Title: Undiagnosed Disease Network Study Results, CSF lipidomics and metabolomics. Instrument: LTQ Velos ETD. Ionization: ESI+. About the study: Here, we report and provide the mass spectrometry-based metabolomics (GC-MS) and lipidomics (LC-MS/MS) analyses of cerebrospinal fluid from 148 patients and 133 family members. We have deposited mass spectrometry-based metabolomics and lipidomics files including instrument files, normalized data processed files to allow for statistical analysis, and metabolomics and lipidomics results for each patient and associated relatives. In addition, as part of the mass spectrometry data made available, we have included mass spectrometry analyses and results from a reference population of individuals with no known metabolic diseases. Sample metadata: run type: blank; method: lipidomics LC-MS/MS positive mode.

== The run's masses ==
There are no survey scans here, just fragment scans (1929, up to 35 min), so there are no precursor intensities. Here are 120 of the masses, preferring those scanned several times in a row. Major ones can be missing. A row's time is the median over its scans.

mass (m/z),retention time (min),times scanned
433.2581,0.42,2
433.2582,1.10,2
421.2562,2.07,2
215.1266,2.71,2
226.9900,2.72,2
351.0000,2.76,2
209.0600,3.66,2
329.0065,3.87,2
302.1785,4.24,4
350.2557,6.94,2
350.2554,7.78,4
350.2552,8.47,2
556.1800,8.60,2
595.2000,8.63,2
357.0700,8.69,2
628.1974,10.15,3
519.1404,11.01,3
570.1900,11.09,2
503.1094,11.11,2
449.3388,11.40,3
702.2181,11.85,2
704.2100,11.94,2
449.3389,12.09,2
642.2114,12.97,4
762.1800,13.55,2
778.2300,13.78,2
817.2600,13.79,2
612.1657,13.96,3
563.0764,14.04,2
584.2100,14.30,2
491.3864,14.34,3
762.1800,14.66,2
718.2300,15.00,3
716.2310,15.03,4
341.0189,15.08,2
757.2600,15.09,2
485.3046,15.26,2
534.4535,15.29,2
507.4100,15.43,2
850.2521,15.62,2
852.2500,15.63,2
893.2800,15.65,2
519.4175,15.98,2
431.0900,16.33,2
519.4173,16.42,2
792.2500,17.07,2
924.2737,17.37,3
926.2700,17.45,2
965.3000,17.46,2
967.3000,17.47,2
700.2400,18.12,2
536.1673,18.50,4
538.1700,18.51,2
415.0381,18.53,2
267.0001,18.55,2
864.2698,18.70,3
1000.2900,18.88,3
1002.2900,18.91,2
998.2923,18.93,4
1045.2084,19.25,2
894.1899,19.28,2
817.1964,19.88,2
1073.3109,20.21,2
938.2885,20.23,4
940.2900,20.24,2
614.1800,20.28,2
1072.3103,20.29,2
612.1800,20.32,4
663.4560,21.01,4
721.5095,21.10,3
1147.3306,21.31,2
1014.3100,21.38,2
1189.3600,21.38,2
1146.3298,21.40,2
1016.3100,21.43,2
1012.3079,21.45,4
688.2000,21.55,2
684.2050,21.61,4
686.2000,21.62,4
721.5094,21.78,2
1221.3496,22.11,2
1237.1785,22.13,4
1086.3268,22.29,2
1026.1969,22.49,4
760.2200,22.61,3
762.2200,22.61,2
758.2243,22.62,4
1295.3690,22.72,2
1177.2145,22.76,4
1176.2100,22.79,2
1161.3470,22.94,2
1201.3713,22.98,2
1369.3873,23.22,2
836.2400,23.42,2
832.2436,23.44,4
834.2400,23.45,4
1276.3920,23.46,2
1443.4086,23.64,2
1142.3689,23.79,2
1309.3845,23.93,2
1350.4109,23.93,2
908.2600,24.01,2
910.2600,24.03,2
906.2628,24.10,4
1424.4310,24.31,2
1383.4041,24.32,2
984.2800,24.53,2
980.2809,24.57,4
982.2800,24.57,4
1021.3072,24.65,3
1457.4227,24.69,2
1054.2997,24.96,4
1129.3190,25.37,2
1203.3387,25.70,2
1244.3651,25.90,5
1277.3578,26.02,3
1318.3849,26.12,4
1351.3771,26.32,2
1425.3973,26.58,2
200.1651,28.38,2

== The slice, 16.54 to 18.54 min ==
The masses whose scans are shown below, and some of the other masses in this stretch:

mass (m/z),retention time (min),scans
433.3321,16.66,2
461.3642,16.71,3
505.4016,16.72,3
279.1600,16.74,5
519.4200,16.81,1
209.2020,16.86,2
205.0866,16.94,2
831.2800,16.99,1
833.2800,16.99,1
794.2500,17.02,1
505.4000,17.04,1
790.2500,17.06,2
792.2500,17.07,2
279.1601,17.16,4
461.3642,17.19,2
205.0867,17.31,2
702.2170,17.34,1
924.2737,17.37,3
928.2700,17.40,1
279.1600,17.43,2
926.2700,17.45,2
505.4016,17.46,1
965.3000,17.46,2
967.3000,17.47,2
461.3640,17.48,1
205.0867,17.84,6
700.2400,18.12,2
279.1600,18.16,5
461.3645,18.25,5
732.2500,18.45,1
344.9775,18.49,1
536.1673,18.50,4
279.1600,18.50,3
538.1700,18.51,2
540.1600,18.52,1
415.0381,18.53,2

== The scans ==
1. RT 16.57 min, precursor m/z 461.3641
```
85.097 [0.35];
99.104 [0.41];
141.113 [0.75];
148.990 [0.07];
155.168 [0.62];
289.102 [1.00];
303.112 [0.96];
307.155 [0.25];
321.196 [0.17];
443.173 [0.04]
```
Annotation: Ion formula probably C29H49O4+. This scan alone may not settle the call. Much of the strong signal is not assigned to this ion.

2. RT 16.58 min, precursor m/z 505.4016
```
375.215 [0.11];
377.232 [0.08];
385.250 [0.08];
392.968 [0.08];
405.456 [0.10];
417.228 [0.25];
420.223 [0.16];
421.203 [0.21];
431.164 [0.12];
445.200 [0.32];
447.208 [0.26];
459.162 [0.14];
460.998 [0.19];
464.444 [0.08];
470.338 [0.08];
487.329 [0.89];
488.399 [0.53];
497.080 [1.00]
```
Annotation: Ion formula probably C30H53N2O4+. This scan alone may not settle the call.

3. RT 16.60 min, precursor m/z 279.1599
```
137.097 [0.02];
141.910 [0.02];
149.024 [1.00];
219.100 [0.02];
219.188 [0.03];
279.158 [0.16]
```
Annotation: Ion C16H23O4+, likely [M+H]+ of C16H22O4; structure open. This scan alone may not settle the call. (p = 0.80).
Assigned peaks:
  149.024: C8H5O3+
  279.158: precursor

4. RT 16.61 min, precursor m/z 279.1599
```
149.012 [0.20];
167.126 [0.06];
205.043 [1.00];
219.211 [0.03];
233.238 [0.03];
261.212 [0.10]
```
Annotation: Composition C16H23O4+; not identified further. This scan alone may not settle the call. Much of the strong signal is not assigned to this ion.

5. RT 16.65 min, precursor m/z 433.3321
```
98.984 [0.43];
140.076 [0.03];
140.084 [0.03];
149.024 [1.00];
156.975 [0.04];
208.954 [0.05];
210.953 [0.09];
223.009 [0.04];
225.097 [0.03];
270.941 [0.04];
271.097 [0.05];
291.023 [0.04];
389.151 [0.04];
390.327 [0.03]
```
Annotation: Ion formula probably C27H45O4+. (p = 0.58).
Ranked candidates for C27H44O4 [M+H]+:
  2-O-decyl 1-O-nonyl benzene-1,2-dicarboxylate, CCCCCCCCCCOC(=O)c1ccccc1C(=O)OCCCCCCCCC 0.16
  something else 0.84
Assigned peaks:
  149.024: C8H5O3+

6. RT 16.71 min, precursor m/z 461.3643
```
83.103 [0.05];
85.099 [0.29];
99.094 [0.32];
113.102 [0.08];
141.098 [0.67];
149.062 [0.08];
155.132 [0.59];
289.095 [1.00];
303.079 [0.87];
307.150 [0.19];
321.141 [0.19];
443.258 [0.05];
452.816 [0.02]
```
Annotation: Ion formula probably C29H49O4+. This scan alone may not settle the call. Much of the strong signal is not assigned to this ion.

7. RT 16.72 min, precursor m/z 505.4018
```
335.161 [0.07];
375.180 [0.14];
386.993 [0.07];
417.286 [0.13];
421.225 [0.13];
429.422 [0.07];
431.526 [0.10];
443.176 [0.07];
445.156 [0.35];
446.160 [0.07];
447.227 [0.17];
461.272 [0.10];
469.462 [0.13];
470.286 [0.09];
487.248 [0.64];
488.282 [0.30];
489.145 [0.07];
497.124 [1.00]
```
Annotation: Ion formula probably C30H53N2O4+. This scan alone may not settle the call. Much of the strong signal is not assigned to this ion.

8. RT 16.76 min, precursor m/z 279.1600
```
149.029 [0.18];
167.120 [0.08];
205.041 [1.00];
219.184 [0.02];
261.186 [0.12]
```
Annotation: Ion formula probably C16H23O4+. This scan alone may not settle the call. Much of the strong signal is not assigned to this ion.

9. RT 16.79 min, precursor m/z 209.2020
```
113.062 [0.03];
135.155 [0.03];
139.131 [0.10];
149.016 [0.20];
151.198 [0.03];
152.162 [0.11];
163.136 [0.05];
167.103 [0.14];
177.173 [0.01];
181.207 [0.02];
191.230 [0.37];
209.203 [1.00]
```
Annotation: Composition C13H25N2+; not identified further. This scan alone may not settle the call.

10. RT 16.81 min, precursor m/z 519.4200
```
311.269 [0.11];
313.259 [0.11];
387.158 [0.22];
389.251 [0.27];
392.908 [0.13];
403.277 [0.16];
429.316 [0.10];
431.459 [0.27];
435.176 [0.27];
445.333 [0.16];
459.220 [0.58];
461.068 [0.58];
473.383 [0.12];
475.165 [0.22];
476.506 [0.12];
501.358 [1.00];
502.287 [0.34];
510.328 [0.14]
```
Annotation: Ion formula probably C31H55N2O4+. This scan alone may not settle the call.

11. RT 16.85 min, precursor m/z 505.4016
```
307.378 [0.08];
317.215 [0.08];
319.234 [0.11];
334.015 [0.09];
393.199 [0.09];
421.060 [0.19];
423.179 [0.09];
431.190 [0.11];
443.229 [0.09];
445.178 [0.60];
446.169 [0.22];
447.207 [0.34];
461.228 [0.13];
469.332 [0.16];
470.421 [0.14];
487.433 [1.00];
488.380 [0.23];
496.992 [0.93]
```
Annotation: Ion formula probably C30H53N2O4+. This scan alone may not settle the call.

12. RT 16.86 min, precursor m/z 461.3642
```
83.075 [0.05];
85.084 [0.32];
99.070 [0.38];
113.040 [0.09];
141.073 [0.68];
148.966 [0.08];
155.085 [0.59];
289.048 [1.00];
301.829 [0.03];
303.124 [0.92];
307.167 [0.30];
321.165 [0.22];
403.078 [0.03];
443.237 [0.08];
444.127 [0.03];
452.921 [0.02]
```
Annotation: Composition C29H49O4+; not identified further. This scan alone may not settle the call. Much of the strong signal is not assigned to this ion.

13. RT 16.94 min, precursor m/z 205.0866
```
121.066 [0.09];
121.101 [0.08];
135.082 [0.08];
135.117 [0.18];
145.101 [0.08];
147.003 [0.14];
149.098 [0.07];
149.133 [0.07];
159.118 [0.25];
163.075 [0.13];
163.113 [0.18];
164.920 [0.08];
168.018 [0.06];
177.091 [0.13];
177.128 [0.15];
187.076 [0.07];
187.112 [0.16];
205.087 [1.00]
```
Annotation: Ion formula probably C12H13O3+. This scan alone may not settle the call.

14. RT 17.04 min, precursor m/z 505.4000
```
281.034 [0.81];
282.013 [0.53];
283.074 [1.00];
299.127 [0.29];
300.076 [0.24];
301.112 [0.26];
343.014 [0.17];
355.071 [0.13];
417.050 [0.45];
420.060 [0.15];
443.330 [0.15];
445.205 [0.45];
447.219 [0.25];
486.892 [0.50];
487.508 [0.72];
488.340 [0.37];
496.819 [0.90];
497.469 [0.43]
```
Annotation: Ion formula probably C30H53N2O4+. This scan alone may not settle the call. Much of the strong signal is not assigned to this ion.

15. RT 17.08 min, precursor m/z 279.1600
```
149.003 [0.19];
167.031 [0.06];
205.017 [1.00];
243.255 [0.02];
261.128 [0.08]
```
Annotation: Ion formula probably C16H23O4+. This scan alone may not settle the call. Much of the strong signal is not assigned to this ion.

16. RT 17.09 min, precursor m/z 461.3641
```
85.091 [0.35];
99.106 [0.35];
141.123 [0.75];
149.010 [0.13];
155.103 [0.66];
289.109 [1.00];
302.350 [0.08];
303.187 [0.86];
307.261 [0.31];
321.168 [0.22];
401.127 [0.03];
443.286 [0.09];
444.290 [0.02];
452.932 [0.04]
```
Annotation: Ion formula probably C29H49O4+. This scan alone may not settle the call. Much of the strong signal is not assigned to this ion.

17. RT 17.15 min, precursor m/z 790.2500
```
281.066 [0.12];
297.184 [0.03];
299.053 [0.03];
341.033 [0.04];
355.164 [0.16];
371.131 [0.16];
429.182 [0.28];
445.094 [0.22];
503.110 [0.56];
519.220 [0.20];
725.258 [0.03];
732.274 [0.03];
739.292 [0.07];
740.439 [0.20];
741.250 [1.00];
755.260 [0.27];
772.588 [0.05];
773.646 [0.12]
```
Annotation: Reads as siloxane background ion. This scan alone may not settle the call. (p = 0.93)

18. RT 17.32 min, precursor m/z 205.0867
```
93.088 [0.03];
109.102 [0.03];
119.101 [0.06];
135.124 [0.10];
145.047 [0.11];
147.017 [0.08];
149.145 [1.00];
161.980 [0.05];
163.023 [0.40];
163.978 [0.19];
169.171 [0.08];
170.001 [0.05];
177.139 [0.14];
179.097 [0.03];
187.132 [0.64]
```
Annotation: Ion formula probably C12H13O3+. This scan alone may not settle the call. Much of the strong signal is not assigned to this ion.

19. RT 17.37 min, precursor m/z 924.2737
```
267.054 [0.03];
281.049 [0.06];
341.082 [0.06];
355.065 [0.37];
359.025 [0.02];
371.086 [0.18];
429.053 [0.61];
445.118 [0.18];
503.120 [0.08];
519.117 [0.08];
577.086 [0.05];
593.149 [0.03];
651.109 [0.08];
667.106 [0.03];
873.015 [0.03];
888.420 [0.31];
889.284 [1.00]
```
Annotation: Reads as siloxane background ion. This scan alone may not settle the call. (p = 0.93)

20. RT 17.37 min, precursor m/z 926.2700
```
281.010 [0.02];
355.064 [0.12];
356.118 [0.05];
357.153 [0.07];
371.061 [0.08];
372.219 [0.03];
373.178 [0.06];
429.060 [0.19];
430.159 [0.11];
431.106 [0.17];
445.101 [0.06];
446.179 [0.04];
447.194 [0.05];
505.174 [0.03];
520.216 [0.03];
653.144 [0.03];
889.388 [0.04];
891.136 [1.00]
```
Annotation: Reads as siloxane background ion. This scan alone may not settle the call. (p = 0.93)

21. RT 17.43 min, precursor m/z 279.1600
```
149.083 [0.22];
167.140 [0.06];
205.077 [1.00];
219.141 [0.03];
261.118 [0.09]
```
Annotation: Composition C16H23O4+; not identified further. This scan alone may not settle the call. Much of the strong signal is not assigned to this ion.

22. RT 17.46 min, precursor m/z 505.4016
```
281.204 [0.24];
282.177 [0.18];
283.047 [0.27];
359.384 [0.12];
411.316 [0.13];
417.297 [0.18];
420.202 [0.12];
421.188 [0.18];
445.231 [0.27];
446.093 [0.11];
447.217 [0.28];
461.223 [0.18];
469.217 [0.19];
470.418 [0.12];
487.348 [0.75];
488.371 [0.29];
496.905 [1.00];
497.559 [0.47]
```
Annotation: Ion formula probably C30H53N2O4+. This scan alone may not settle the call. Much of the strong signal is not assigned to this ion.

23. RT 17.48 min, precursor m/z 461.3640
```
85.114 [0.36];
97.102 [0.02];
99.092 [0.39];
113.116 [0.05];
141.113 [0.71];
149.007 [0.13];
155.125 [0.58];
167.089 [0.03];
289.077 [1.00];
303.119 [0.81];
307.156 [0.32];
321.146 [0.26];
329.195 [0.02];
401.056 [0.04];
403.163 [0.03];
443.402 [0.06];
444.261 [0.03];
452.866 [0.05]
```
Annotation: Composition C29H49O4+; not identified further. This scan alone may not settle the call. Much of the strong signal is not assigned to this ion.

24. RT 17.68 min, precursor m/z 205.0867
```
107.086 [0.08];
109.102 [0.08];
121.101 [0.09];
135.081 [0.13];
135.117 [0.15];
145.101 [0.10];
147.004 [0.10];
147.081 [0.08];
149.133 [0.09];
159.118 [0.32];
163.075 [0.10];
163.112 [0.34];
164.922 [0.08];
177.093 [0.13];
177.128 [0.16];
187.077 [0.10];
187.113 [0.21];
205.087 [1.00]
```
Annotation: Ion formula probably C12H13O3+. This scan alone may not settle the call.

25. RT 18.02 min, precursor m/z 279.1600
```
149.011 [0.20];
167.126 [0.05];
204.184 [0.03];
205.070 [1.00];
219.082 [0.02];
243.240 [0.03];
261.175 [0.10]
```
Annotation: Ion formula probably C16H23O4+. This scan alone may not settle the call. Much of the strong signal is not assigned to this ion.

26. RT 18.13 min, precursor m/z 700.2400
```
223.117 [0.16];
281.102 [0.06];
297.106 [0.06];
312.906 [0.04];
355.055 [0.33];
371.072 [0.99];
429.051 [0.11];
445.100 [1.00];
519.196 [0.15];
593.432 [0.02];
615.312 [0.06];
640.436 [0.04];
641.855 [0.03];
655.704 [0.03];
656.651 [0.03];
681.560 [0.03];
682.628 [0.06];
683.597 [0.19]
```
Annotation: Reads as siloxane background ion. This scan alone may not settle the call. (p = 0.93)

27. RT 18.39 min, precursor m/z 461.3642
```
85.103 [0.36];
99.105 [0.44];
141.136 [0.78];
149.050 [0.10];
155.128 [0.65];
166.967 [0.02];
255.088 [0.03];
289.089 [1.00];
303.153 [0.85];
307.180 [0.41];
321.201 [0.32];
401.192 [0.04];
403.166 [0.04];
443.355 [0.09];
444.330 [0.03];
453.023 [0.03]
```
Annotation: Composition C29H49O4+; not identified further. This scan alone may not settle the call. Much of the strong signal is not assigned to this ion.

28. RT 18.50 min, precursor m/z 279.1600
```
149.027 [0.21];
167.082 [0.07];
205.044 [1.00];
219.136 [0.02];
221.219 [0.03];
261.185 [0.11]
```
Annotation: Ion formula probably C16H23O4+. Much of the strong signal is not assigned to this ion.

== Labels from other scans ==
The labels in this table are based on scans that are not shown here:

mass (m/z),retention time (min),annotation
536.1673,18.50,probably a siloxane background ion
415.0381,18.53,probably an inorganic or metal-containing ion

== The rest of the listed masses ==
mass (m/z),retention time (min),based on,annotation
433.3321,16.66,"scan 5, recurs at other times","tentatively C27H45O4+ (perhaps background, or a peak's tail)"
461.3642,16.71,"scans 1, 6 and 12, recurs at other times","tentatively C29H49O4+ (the spectrum may be mixed) (perhaps background, or a peak's tail)"
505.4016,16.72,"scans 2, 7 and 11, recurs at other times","tentatively C30H53N2O4+ (perhaps background, or a peak's tail)"
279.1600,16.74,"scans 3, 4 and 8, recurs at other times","probably C16H22O4 [M+H]+ (perhaps background, or a peak's tail)"
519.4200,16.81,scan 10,tentatively C31H55N2O4+
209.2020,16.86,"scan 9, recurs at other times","probably C13H25N2+ (perhaps background, or a peak's tail)"
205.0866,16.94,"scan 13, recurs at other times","tentatively C12H13O3+ (perhaps background, or a peak's tail)"
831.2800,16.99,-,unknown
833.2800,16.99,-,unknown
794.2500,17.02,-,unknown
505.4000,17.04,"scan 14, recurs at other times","tentatively C30H53N2O4+ (the spectrum may be mixed) (perhaps background, or a peak's tail)"
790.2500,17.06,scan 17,probably a siloxane background ion
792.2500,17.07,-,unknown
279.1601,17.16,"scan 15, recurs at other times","tentatively C16H23O4+ (the spectrum may be mixed) (perhaps background, or a peak's tail)"
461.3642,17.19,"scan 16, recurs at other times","tentatively C29H49O4+ (the spectrum may be mixed) (perhaps background, or a peak's tail)"
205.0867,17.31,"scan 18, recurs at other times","tentatively C12H13O3+ (the spectrum may be mixed) (perhaps background, or a peak's tail)"
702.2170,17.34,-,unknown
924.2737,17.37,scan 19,probably a siloxane background ion
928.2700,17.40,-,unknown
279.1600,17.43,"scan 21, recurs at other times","probably C16H23O4+ (the spectrum may be mixed) (perhaps background, or a peak's tail)"
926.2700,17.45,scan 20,probably a siloxane background ion
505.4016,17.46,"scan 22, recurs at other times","tentatively C30H53N2O4+ (the spectrum may be mixed) (perhaps background, or a peak's tail)"
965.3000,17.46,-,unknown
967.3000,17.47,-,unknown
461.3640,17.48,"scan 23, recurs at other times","probably C29H49O4+ (the spectrum may be mixed) (perhaps background, or a peak's tail)"
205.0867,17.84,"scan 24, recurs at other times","tentatively C12H13O3+ (perhaps background, or a peak's tail)"
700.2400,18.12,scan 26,probably a siloxane background ion
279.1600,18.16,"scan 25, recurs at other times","tentatively C16H23O4+ (the spectrum may be mixed) (perhaps background, or a peak's tail)"
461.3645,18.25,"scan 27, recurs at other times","probably C29H49O4+ (the spectrum may be mixed) (perhaps background, or a peak's tail)"
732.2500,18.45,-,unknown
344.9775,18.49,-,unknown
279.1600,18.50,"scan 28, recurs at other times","tentatively C16H23O4+ (the spectrum may be mixed) (perhaps background, or a peak's tail)"
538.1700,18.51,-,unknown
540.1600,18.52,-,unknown